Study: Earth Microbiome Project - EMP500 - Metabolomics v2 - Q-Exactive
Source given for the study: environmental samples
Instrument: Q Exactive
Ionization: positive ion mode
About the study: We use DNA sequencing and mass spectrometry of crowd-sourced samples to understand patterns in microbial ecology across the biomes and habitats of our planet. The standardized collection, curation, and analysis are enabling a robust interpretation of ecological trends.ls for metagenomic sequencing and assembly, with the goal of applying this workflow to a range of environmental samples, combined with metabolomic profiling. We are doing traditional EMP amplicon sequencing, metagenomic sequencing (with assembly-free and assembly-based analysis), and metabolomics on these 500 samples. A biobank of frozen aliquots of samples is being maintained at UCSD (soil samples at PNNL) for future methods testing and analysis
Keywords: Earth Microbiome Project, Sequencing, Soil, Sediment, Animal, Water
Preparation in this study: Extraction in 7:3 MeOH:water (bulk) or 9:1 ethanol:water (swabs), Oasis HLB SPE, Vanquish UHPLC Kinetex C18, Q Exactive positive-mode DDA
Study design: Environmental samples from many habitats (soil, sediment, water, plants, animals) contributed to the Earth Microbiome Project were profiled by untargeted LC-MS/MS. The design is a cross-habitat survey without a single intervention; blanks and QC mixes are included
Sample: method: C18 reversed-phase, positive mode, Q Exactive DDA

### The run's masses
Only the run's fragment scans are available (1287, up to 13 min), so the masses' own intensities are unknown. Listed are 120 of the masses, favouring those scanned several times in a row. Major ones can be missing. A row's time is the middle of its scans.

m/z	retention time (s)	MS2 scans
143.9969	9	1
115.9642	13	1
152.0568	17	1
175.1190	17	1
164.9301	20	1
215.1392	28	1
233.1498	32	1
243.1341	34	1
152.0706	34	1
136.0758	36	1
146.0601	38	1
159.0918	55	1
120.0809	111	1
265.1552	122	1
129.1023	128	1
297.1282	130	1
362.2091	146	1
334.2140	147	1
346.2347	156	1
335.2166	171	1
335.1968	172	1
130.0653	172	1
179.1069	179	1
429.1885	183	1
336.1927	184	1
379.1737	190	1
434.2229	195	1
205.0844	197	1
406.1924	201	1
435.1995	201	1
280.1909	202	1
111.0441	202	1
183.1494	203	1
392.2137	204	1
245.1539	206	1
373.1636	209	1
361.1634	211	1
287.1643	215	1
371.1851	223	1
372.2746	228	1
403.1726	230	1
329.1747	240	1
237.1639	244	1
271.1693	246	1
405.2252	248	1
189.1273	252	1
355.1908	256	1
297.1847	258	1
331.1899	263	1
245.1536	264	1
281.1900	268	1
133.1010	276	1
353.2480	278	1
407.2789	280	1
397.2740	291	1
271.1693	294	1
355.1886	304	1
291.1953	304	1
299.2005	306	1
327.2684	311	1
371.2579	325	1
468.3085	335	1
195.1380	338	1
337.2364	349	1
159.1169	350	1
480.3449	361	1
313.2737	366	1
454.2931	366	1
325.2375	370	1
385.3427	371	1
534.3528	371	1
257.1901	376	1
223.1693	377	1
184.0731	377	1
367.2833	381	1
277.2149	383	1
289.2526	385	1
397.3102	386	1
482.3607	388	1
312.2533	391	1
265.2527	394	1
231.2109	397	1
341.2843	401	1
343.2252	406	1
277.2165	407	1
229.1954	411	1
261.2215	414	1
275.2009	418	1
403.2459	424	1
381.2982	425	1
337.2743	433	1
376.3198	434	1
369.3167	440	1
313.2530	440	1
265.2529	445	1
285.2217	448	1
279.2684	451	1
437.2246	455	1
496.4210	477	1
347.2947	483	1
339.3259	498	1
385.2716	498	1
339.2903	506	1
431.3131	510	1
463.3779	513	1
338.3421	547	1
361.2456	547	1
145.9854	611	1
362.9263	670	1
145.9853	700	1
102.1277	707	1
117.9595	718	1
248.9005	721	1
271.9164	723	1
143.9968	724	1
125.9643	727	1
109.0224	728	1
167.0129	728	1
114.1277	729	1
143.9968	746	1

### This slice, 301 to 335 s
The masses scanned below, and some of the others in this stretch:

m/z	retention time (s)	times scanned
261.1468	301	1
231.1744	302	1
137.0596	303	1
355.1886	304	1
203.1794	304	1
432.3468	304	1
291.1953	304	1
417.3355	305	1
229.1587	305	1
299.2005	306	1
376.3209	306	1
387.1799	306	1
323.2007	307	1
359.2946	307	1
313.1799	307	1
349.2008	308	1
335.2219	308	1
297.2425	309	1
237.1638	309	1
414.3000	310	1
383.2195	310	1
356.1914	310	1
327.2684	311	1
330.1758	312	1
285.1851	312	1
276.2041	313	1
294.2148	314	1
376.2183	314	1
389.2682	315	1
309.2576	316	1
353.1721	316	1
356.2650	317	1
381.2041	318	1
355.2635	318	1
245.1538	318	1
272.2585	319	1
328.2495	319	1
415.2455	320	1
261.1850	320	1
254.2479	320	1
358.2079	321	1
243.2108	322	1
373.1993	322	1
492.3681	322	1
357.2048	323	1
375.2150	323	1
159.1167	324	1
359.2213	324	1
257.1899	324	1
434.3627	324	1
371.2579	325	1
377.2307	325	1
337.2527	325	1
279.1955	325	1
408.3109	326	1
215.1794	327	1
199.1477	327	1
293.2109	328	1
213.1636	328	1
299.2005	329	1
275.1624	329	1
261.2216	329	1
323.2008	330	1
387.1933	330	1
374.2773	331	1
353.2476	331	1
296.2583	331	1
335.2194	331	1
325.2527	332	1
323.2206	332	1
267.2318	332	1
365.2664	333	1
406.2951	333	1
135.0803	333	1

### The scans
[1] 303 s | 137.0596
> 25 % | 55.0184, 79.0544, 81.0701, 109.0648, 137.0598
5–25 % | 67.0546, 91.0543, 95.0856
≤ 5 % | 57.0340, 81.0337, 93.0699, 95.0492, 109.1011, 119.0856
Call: Composition C8H9O2+; not identified further. Confidence 1.00.
Peak assignments:
  55.0184: C3H3O+
  57.0340: C3H5O+
  67.0546: C5H7+
  79.0544: C6H7+
  81.0701: C6H9+
  91.0543: C7H7+
  95.0492: C6H7O+
  109.0648: C7H9O+
  137.0598: precursor

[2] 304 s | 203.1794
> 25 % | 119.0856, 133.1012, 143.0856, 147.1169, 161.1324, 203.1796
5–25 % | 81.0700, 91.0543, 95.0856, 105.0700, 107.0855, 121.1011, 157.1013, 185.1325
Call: Composition C15H23+; not identified further. Confidence 1.00.
Peak assignments:
  81.0700: C6H9+
  91.0543: C7H7+
  95.0856: C7H11+
  105.0700: C8H9+
  107.0855: C8H11+
  119.0856: C9H11+
  161.1324: C12H17+
  203.1796: precursor

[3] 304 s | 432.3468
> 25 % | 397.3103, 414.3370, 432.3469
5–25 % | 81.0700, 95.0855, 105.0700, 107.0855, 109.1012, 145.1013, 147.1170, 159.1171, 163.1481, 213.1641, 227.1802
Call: Composition C27H46NO3+; not identified further. Confidence 0.98.
Peak assignments:
  81.0700: C6H9+
  95.0855: C7H11+
  105.0700: C8H9+
  107.0855: C8H11+
  109.1012: C8H13+
  163.1481: C12H19+
  213.1641: C16H21+
  227.1802: C17H23+
  397.3103: C27H41O2+
  414.3370: C27H44NO2+
  432.3469: precursor

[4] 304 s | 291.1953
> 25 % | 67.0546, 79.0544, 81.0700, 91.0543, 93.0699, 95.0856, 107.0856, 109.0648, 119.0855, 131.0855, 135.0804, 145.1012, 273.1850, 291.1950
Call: Composition C18H27O3+; not identified further. Confidence 1.00.
Peak assignments:
  67.0546: C5H7+
  79.0544: C6H7+
  81.0700: C6H9+
  91.0543: C7H7+
  93.0699: C7H9+
  95.0856: C7H11+
  107.0856: C8H11+
  109.0648: C7H9O+
  119.0855: C9H11+
  135.0804: C9H11O+
  273.1850: C18H25O2+
  291.1950: precursor

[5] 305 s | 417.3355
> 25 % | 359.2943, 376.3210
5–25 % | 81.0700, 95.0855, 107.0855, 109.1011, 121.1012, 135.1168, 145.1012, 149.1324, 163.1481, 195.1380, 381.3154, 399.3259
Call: Ion formula probably C27H45O3+. Confidence 0.73.
Peak assignments:
  81.0700: C6H9+
  95.0855: C7H11+
  107.0855: C8H11+
  109.1011: C8H13+
  149.1324: C11H17+
  163.1481: C12H19+
  195.1380: C12H19O2+
  359.2943: C24H39O2+
  381.3154: C27H41O+
  399.3259: C27H43O2+
Candidates, with the chance of each:
  0.09 Calcitriol, C=C1C(=CC=C2CCCC3(C)C2CCC3C(C)CCCC(C)(C)O)CC(O)CC1O as [M+H]+
  0.06 Secalciferol, C=C1CCC(O)CC1=CC=C1CCCC2(C)C1CCC2C(C)CCC(O)C(C)(C)O as [M+H]+
  0.05 3beta,7beta-Dihydroxy-5beta-cholestan-26-oic acid, CC(CCCC(C)C1CCC2C3C(O)CC4CC(O)CCC4(C)C3CCC12C)C(=O)O as [M+H-H2O]+
  0.04 epoxy-7alpha-hydroxycholesterol, CC(CCC1OC1(C)C)C1CCC2C3C(O)C=C4CC(O)CCC4(C)C3CCC12C as [M+H]+
  0.76 other

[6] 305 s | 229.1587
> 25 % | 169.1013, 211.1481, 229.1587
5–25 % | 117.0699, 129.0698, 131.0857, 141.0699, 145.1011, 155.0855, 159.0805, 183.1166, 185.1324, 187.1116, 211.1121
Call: Composition C16H21O+; not identified further. Confidence 1.00.
Peak assignments:
  117.0699: C9H9+
  129.0698: C10H9+
  141.0699: C11H9+
  155.0855: C12H11+
  159.0805: C11H11O+
  169.1013: C13H13+
  183.1166: C14H15+
  185.1324: C14H17+
  187.1116: C13H15O+
  211.1481: C16H19+
  229.1587: precursor

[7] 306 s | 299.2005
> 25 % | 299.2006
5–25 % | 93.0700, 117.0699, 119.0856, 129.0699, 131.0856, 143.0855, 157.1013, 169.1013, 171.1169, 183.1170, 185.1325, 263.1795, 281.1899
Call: Composition C20H27O2+; not identified further. Confidence 1.00.
Peak assignments:
  93.0700: C7H9+
  117.0699: C9H9+
  119.0856: C9H11+
  129.0699: C10H9+
  143.0855: C11H11+
  157.1013: C12H13+
  169.1013: C13H13+
  171.1169: C13H15+
  183.1170: C14H15+
  185.1325: C14H17+
  263.1795: C20H23+
  281.1899: C20H25O+
  299.2006: precursor

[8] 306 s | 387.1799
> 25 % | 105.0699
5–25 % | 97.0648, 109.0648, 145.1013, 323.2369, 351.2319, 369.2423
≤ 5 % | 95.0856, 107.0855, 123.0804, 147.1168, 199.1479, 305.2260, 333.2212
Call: Tentatively Cc1ccc(C2OC3COC(c4ccc(C)cc4)OC3C(C(O)CO)O2)cc1 or a related isomer (C22H26O6, [M+H]+). Confidence 0.50.
Peak assignments:
  97.0648: C6H9O+
  105.0699: C8H9+
  109.0648: C7H9O+
  199.1479: C15H19+
Candidates for C22H26O6 [M+H]+, with the chance of each:
  0.38 Cc1ccc(C2OC3COC(c4ccc(C)cc4)OC3C(C(O)CO)O2)cc1
  0.04 Cc1ccc(C2OCC(C(O)C(O)C3COC(c4ccc(C)cc4)O3)O2)cc1
  0.04 Cc1ccc(C2OCC(C3OC(c4ccc(C)cc4)OC3C(O)CO)O2)cc1
  0.54 other

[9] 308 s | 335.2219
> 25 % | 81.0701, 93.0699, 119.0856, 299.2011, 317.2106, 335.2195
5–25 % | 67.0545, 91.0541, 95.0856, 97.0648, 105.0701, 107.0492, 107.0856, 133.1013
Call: Ion formula probably C18H32NaO4+. Confidence 0.64.
Peak assignments:
  67.0545: C5H7+
  81.0701: C6H9+
  91.0541: C7H7+
  93.0699: C7H9+
  95.0856: C7H11+
  97.0648: C6H9O+
  105.0701: C8H9+
  107.0492: C7H7O+
  107.0856: C8H11+
  119.0856: C9H11+
  335.2195: precursor

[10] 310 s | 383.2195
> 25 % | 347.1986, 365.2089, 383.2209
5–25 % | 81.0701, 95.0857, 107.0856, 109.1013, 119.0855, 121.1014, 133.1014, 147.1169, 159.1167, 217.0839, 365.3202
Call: [M+Na]+ of C22H32O4, probably Iloprost, CC#CCC(C)C(O)C=CC1C(O)CC2CC(=CCCCC(=O)O)CC21. Confidence 0.81.
Peak assignments:
  81.0701: C6H9+ (piece *C(C)CC#CC)
  95.0857: C7H11+
  107.0856: C8H11+
  109.1013: C8H13+
  119.0855: C9H11+
  217.0839: C11H14NaO3+
  365.2089: C22H30NaO3+
  383.2209: precursor
Candidates for C22H32O4 [M+Na]+, with the chance of each:
  0.81 Iloprost, CC#CCC(C)C(O)C=CC1C(O)CC2CC(=CCCCC(=O)O)CC21
  0.19 other

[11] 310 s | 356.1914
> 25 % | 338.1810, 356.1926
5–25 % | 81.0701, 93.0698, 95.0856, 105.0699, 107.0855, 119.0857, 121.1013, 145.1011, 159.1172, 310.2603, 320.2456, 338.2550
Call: Ion formula probably C20H28NaO4+. The selected precursor is its M+1 isotope peak. Confidence 0.75.

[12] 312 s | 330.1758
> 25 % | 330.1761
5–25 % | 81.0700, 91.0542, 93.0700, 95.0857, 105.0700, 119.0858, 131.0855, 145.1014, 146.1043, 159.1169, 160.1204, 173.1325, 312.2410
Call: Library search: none. Ranked ion formulas (unconfirmed): C12H28NO9+, score 0.31. By mass alone: 119.0858 C9H11+, 105.0700 C8H9+, 95.0857 C7H11+, 93.0700 C7H9+, 91.0542 C7H7+, 81.0700 C6H9+.

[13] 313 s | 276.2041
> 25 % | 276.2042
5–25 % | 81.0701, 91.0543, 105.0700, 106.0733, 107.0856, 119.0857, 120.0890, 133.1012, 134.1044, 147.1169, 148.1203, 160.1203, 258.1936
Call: Composition C18H27O2+; not identified further. The selected precursor is its M+1 isotope peak. Confidence 0.98.

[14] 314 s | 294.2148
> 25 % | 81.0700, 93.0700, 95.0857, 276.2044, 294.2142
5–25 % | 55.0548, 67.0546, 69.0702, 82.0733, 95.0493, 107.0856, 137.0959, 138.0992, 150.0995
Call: Composition C18H29O3+; not identified further. The selected precursor is its M+1 isotope peak. Confidence 0.98.

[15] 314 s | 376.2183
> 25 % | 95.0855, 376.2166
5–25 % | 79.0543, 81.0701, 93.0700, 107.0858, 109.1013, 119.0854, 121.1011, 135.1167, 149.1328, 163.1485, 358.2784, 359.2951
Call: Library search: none. Formula: undetermined. By mass alone: 163.1485 C12H19+, 149.1328 C11H17+, 119.0854 C9H11+, 109.1013 C8H13+, 107.0858 C8H11+, 95.0855 C7H11+, 93.0700 C7H9+, 81.0701 C6H9+, 79.0543 C6H7+.

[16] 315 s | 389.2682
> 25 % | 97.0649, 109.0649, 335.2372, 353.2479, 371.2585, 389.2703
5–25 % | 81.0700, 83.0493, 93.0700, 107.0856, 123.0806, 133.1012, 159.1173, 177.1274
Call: Tentatively 12beta-Hydroxy-3-oxochol-4-en-24-oic Acid, CC(CCC(=O)O)C1CCC2C3CCC4=CC(=O)CCC4(C)C3CC(O)C12C or a related isomer (C24H36O4, [M+H]+). Confidence 0.51.
Peak assignments:
  81.0700: C6H9+
  83.0493: C5H7O+
  93.0700: C7H9+
  97.0649: C6H9O+
  107.0856: C8H11+
  109.0649: C7H9O+
  123.0806: C8H11O+
  177.1274: C12H17O+
  335.2372: C24H31O+
  353.2479: C24H33O2+
  371.2585: C24H35O3+
  389.2703: precursor
Candidates for C24H36O4 [M+H]+, with the chance of each:
  0.34 12beta-Hydroxy-3-oxochol-4-en-24-oic Acid, CC(CCC(=O)O)C1CCC2C3CCC4=CC(=O)CCC4(C)C3CC(O)C12C
  0.09 7alpha-hydroxy-3-oxochol-4-en-24-oate, CC(CCC(=O)O)C1CCC2C3C(O)CC4=CC(=O)CCC4(C)C3CCC12C
  0.06 CC(CCC(=O)O)C1CCC2C3CCC4=CC(=O)CCC4(C)C3(O)CCC12C
  0.06 6beta-Hydroxy-3-oxochol-4-en-24-oic Acid, CC(CCC(=O)O)C1CCC2C3CC(O)C4=CC(=O)CCC4(C)C3CCC12C
  0.45 other

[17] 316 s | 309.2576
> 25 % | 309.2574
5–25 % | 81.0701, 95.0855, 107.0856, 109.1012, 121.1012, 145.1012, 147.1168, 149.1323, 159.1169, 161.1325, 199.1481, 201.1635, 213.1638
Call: Ion formula probably C23H33+. Confidence 0.78.
Peak assignments:
  81.0701: C6H9+
  95.0855: C7H11+
  107.0856: C8H11+
  109.1012: C8H13+
  149.1323: C11H17+
  161.1325: C12H17+
  199.1481: C15H19+
  201.1635: C15H21+
  213.1638: C16H21+
  309.2574: precursor

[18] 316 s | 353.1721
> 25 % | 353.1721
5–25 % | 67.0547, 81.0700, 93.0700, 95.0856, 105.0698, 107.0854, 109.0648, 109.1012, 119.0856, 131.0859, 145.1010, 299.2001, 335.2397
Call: Composition C20H26NaO4+; not identified further. Another ion of the same compound would help confirm this. Confidence 0.91.
Peak assignments:
  67.0547: C5H7+
  81.0700: C6H9+
  93.0700: C7H9+
  95.0856: C7H11+
  105.0698: C8H9+
  107.0854: C8H11+
  109.0648: C7H9O+
  109.1012: C8H13+
  119.0856: C9H11+
  353.1721: precursor

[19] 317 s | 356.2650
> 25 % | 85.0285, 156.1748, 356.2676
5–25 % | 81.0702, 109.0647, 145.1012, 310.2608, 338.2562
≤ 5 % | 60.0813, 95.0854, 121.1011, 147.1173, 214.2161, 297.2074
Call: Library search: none. Formula: undetermined. By mass alone: 156.1748 C10H22N+, 109.0647 C7H9O+, 85.0285 C4H5O2+, 81.0702 C6H9+.

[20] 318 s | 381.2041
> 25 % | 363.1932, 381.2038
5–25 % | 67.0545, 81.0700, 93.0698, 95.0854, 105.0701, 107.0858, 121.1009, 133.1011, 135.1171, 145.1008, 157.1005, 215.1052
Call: Ion C22H30NaO4+, likely [M+Na]+ of C22H30O4; structure open. Confidence 0.95.
Peak assignments:
  67.0545: C5H7+
  81.0700: C6H9+
  93.0698: C7H9+
  95.0854: C7H11+
  105.0701: C8H9+
  107.0858: C8H11+
  157.1005: C12H13+
  215.1052: C12H16NaO2+
  363.1932: C22H28NaO3+
  381.2038: precursor
Candidates for C22H30O4 [M+Na]+, with the chance of each:
  0.21 delta(9)-Tetrahydrocannabinolic acid, CCCCCc1cc2c(c(O)c1C(=O)O)C1C=C(C)CCC1C(C)(C)O2
  0.06 13-epi-13-J4-NeuroP, CCC1C(=O)C=CC1C=CC(O)CC=CCC=CCC=CCCC(=O)O
  0.05 Cannabidiolic acid, C=C(C)C1CCC(C)=CC1c1c(O)cc(CCCCC)c(C(=O)O)c1O
  0.05 20-epi-20-A4-NeuroP, CCC(O)C=CC1C=CC(=O)C1CC=CCC=CCC=CCCC(=O)O
  0.04 13-epi-13-A4-NeuroP, CCC1C=CC(=O)C1C=CC(O)CC=CCC=CCC=CCCC(=O)O
  0.59 other

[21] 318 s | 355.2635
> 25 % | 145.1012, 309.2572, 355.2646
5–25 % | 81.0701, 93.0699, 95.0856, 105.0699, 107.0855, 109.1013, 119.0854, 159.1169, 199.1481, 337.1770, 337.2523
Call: [M+H-2H2O]+ of C24H38O4; best candidate, uncertain: 12-Ketolithocholic acid, CC(CCC(=O)O)C1CCC2C3CCC4CC(O)CCC4(C)C3CC(=O)C12C. Confidence 0.67.
Peak assignments:
  81.0701: C6H9+
  93.0699: C7H9+
  95.0856: C7H11+
  105.0699: C8H9+
  107.0855: C8H11+
  109.1013: C8H13+
  119.0854: C9H11+
  199.1481: C15H19+
  309.2572: C23H33+
  337.2523: C24H33O+
  355.2646: precursor
Candidates for C24H38O4 [M+H-2H2O]+, with the chance of each:
  0.67 12-Ketolithocholic acid, CC(CCC(=O)O)C1CCC2C3CCC4CC(O)CCC4(C)C3CC(=O)C12C
  0.33 other

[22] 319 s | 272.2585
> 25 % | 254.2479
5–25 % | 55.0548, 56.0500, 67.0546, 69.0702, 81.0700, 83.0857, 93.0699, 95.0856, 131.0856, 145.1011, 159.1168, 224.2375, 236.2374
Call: Level 3: related to SPB 17:1;O2, with -CH2 (-14.0157 Da). So [M+H]+ of C16H33NO2. The scaffold is a hypothesis.
Peak assignments:
  55.0548: C4H7+
  56.0500: C3H6N+
  67.0546: C5H7+
  69.0702: C5H9+
  81.0700: C6H9+
  83.0857: C6H11+
  93.0699: C7H9+
  95.0856: C7H11+
  224.2375: C15H30N+
  236.2374: C16H30N+
  254.2479: C16H32NO+

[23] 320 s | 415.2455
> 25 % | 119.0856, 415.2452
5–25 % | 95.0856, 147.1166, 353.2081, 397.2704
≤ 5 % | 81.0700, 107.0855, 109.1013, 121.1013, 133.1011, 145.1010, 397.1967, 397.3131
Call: Ion formula probably C23H36NaO5+. Confidence 0.78.
Peak assignments:
  81.0700: C6H9+
  95.0856: C7H11+
  119.0856: C9H11+
  353.2081: C21H30NaO3+
  415.2452: precursor

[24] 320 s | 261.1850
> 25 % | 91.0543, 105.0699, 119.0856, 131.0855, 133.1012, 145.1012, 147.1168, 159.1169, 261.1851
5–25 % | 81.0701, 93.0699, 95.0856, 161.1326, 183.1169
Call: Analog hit: FA 20:4;O | [M+H-H2O]+ | delta -42.0470 | -C3H6. Ion formula C17H25O2+. Treat the relationship as a lead only.
Peak assignments:
  81.0701: C6H9+
  91.0543: C7H7+
  93.0699: C7H9+
  95.0856: C7H11+
  105.0699: C8H9+
  119.0856: C9H11+
  161.1326: C12H17+
  183.1169: C14H15+
  261.1851: precursor

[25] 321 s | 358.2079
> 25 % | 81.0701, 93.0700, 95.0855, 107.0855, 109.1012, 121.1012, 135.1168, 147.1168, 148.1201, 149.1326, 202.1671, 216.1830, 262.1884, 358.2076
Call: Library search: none. Formula: undetermined. By mass alone: 149.1326 C11H17+, 109.1012 C8H13+, 107.0855 C8H11+, 95.0855 C7H11+, 93.0700 C7H9+, 81.0701 C6H9+.

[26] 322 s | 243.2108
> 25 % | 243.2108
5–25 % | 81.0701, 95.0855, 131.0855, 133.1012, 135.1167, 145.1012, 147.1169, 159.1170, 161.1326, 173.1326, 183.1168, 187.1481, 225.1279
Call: Composition C18H27+; not identified further. Confidence 1.00.
Peak assignments:
  81.0701: C6H9+
  95.0855: C7H11+
  161.1326: C12H17+
  173.1326: C13H17+
  187.1481: C14H19+
  243.2108: precursor

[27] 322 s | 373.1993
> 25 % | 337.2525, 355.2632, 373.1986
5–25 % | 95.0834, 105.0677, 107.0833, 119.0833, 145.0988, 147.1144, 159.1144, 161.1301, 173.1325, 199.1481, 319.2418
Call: Ion formula probably C20H30NaO5+. A better scan would help confirm this. Some main peaks are unassigned, so the spectrum may be mixed.

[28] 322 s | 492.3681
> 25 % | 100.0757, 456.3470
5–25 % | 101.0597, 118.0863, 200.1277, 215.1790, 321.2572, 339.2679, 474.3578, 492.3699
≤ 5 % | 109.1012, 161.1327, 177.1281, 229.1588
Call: Likely Val-DCA, CC(C)C(NC(=O)CCC(C)C1CCC2C3CCC4CC(O)CCC4(C)C3CC(O)C12C)C(=O)O or a close isomer (C29H49NO5, [M+H]+). Confidence 0.71.
Peak assignments:
  100.0757: C5H10NO+
  101.0597: C5H9O2+
  118.0863: C5H12NO2+
  161.1327: C12H17+
  200.1277: C10H18NO3+
  215.1790: C16H23+
  456.3470: C29H46NO3+
  474.3578: C29H48NO4+
  492.3699: precursor

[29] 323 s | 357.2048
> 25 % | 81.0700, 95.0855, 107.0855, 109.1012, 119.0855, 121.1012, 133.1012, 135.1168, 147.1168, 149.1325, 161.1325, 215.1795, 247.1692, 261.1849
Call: Ion C20H30NaO4+, likely [M+Na]+ of C20H30O4; structure open. Confidence 0.78.
Peak assignments:
  81.0700: C6H9+
  95.0855: C7H11+
  107.0855: C8H11+
  109.1012: C8H13+
  119.0855: C9H11+
  149.1325: C11H17+
  161.1325: C12H17+
  215.1795: C16H23+
  247.1692: C16H23O2+
  261.1849: C17H25O2+

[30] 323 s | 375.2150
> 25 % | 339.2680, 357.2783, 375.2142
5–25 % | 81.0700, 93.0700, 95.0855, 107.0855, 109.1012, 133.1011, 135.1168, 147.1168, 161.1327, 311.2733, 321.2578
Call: Ion formula probably C20H32NaO5+. A better scan would help confirm this. Confidence 0.79.
Peak assignments:
  81.0700: C6H9+
  93.0700: C7H9+
  95.0855: C7H11+
  107.0855: C8H11+
  109.1012: C8H13+
  161.1327: C12H17+
  375.2142: precursor

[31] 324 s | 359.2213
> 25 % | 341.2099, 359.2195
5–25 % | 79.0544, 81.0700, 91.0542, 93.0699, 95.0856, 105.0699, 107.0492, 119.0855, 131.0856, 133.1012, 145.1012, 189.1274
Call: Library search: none. Formula: undetermined. Mass differences fit H2O to 341.2099. By mass alone: 119.0855 C9H11+, 107.0492 C7H7O+, 105.0699 C8H9+, 95.0856 C7H11+, 93.0699 C7H9+, 91.0542 C7H7+, 81.0700 C6H9+, 79.0544 C6H7+.

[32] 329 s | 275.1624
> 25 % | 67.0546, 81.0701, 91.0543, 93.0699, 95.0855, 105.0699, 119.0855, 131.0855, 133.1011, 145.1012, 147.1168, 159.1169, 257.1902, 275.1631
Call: Ion formula probably C15H24NaO3+. Confidence 0.78.
Peak assignments:
  67.0546: C5H7+
  81.0701: C6H9+
  91.0543: C7H7+
  93.0699: C7H9+
  95.0855: C7H11+
  105.0699: C8H9+
  119.0855: C9H11+
  275.1631: precursor

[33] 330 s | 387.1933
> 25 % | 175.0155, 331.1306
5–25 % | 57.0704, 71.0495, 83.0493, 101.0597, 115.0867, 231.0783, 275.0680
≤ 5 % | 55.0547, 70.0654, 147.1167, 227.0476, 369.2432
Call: Ion formula probably C21H27N2O5+.

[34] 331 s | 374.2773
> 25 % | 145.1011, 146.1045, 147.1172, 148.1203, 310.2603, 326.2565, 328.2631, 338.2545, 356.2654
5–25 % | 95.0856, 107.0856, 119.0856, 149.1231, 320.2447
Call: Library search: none. Formula: undetermined. Mass differences fit 3 H2O to 320.2447, CH2O2 + H2O to 310.2603. By mass alone: 119.0856 C9H11+, 107.0856 C8H11+, 95.0856 C7H11+.

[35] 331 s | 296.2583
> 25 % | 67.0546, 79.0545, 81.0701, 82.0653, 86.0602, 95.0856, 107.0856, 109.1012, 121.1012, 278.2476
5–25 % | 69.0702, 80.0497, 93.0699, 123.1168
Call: A weak lead: SPB 18:3;O2, C18H33NO2, [M+H]+. Confidence 0.53.
Peak assignments:
  67.0546: C5H7+
  69.0702: C5H9+
  79.0545: C6H7+
  80.0497: C5H6N+
  81.0701: C6H9+
  82.0653: C5H8N+
  86.0602: C4H8NO+
  93.0699: C7H9+
  95.0856: C7H11+
  107.0856: C8H11+
  109.1012: C8H13+
  123.1168: C9H15+
  278.2476: C18H32NO+

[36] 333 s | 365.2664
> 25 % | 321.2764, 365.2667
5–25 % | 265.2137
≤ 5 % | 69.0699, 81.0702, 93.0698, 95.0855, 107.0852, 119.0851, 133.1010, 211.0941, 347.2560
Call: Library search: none. Ranked ion formulas (unconfirmed): C20H38NaO4+, score 0.26; C20H36F3O2+, score 0.16. Mass differences fit CO2 to 321.2764.

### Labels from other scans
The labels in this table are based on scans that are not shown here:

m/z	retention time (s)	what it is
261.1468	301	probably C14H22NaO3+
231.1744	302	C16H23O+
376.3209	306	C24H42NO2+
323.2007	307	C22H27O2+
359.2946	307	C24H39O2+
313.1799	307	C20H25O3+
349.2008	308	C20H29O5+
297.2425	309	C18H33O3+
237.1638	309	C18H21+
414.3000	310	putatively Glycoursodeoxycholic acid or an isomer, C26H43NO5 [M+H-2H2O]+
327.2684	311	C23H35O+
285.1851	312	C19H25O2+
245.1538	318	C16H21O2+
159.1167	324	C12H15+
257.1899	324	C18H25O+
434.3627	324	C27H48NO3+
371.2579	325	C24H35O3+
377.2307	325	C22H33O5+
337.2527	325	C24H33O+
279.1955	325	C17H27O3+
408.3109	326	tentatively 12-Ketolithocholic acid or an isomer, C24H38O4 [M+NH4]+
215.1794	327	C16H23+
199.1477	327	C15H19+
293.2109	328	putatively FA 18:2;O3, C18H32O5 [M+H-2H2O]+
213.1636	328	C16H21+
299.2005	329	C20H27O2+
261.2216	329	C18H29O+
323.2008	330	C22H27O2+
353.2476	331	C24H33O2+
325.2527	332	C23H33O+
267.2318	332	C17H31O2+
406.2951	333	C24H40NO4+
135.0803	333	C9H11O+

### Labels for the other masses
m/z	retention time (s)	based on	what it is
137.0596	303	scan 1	C8H9O2+
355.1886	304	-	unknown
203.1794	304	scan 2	C15H23+
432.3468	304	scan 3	C27H46NO3+
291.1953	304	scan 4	C18H27O3+
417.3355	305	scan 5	tentatively C27H45O3+
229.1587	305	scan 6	C16H21O+
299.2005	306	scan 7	C20H27O2+
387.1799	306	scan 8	tentatively Cc1ccc(C2OC3COC(c4ccc(C)cc4)OC3C(C(O)CO)O2)cc1 or an isomer, C22H26O6 [M+H]+
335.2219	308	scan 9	tentatively C18H32NaO4+
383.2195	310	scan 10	likely Iloprost, C22H32O4 [M+Na]+
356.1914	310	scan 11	perhaps an isotope peak of C20H28NaO4+
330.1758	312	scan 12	unknown
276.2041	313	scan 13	perhaps an isotope peak of C18H27O2+
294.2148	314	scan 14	perhaps an isotope peak of C18H29O3+
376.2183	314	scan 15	unknown
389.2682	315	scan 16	tentatively 12beta-Hydroxy-3-oxochol-4-en-24-oic Acid or an isomer, C24H36O4 [M+H]+
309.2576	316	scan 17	tentatively C23H33+
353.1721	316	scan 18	probably C20H26NaO4+
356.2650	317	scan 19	unknown
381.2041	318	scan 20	probably C22H30O4 [M+Na]+
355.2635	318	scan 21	tentatively 12-Ketolithocholic acid, C24H38O4 [M+H-2H2O]+
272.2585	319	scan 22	probably C16H33NO2 [M+H]+
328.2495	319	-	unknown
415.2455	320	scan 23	tentatively C23H36NaO5+
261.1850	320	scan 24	C17H25O2+
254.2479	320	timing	probably [M+H-H2O]+ of the molecule that gives 272.2585 (C16H33NO2)
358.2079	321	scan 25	unknown
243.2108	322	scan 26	C18H27+
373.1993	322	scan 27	tentatively C20H30NaO5+ (the spectrum may be mixed)
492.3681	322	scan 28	likely Val-DCA or an isomer, C29H49NO5 [M+H]+
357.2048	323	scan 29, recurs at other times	probably C20H30O4 [M+Na]+ (perhaps background, or a peak's tail)
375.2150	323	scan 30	tentatively C20H32NaO5+
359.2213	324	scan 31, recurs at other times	unknown (perhaps background, or a peak's tail)
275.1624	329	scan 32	tentatively C15H24NaO3+
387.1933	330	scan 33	tentatively C21H27N2O5+
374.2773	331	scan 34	unknown
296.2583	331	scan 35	tentatively SPB 18:3;O2, C18H33NO2 [M+H]+
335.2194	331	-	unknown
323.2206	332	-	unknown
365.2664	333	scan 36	unknown

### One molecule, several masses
- At 319 s, 2 masses probably come from one molecule, C16H33NO2: 272.2585 [M+H]+ and 254.2479 [M+H-H2O]+.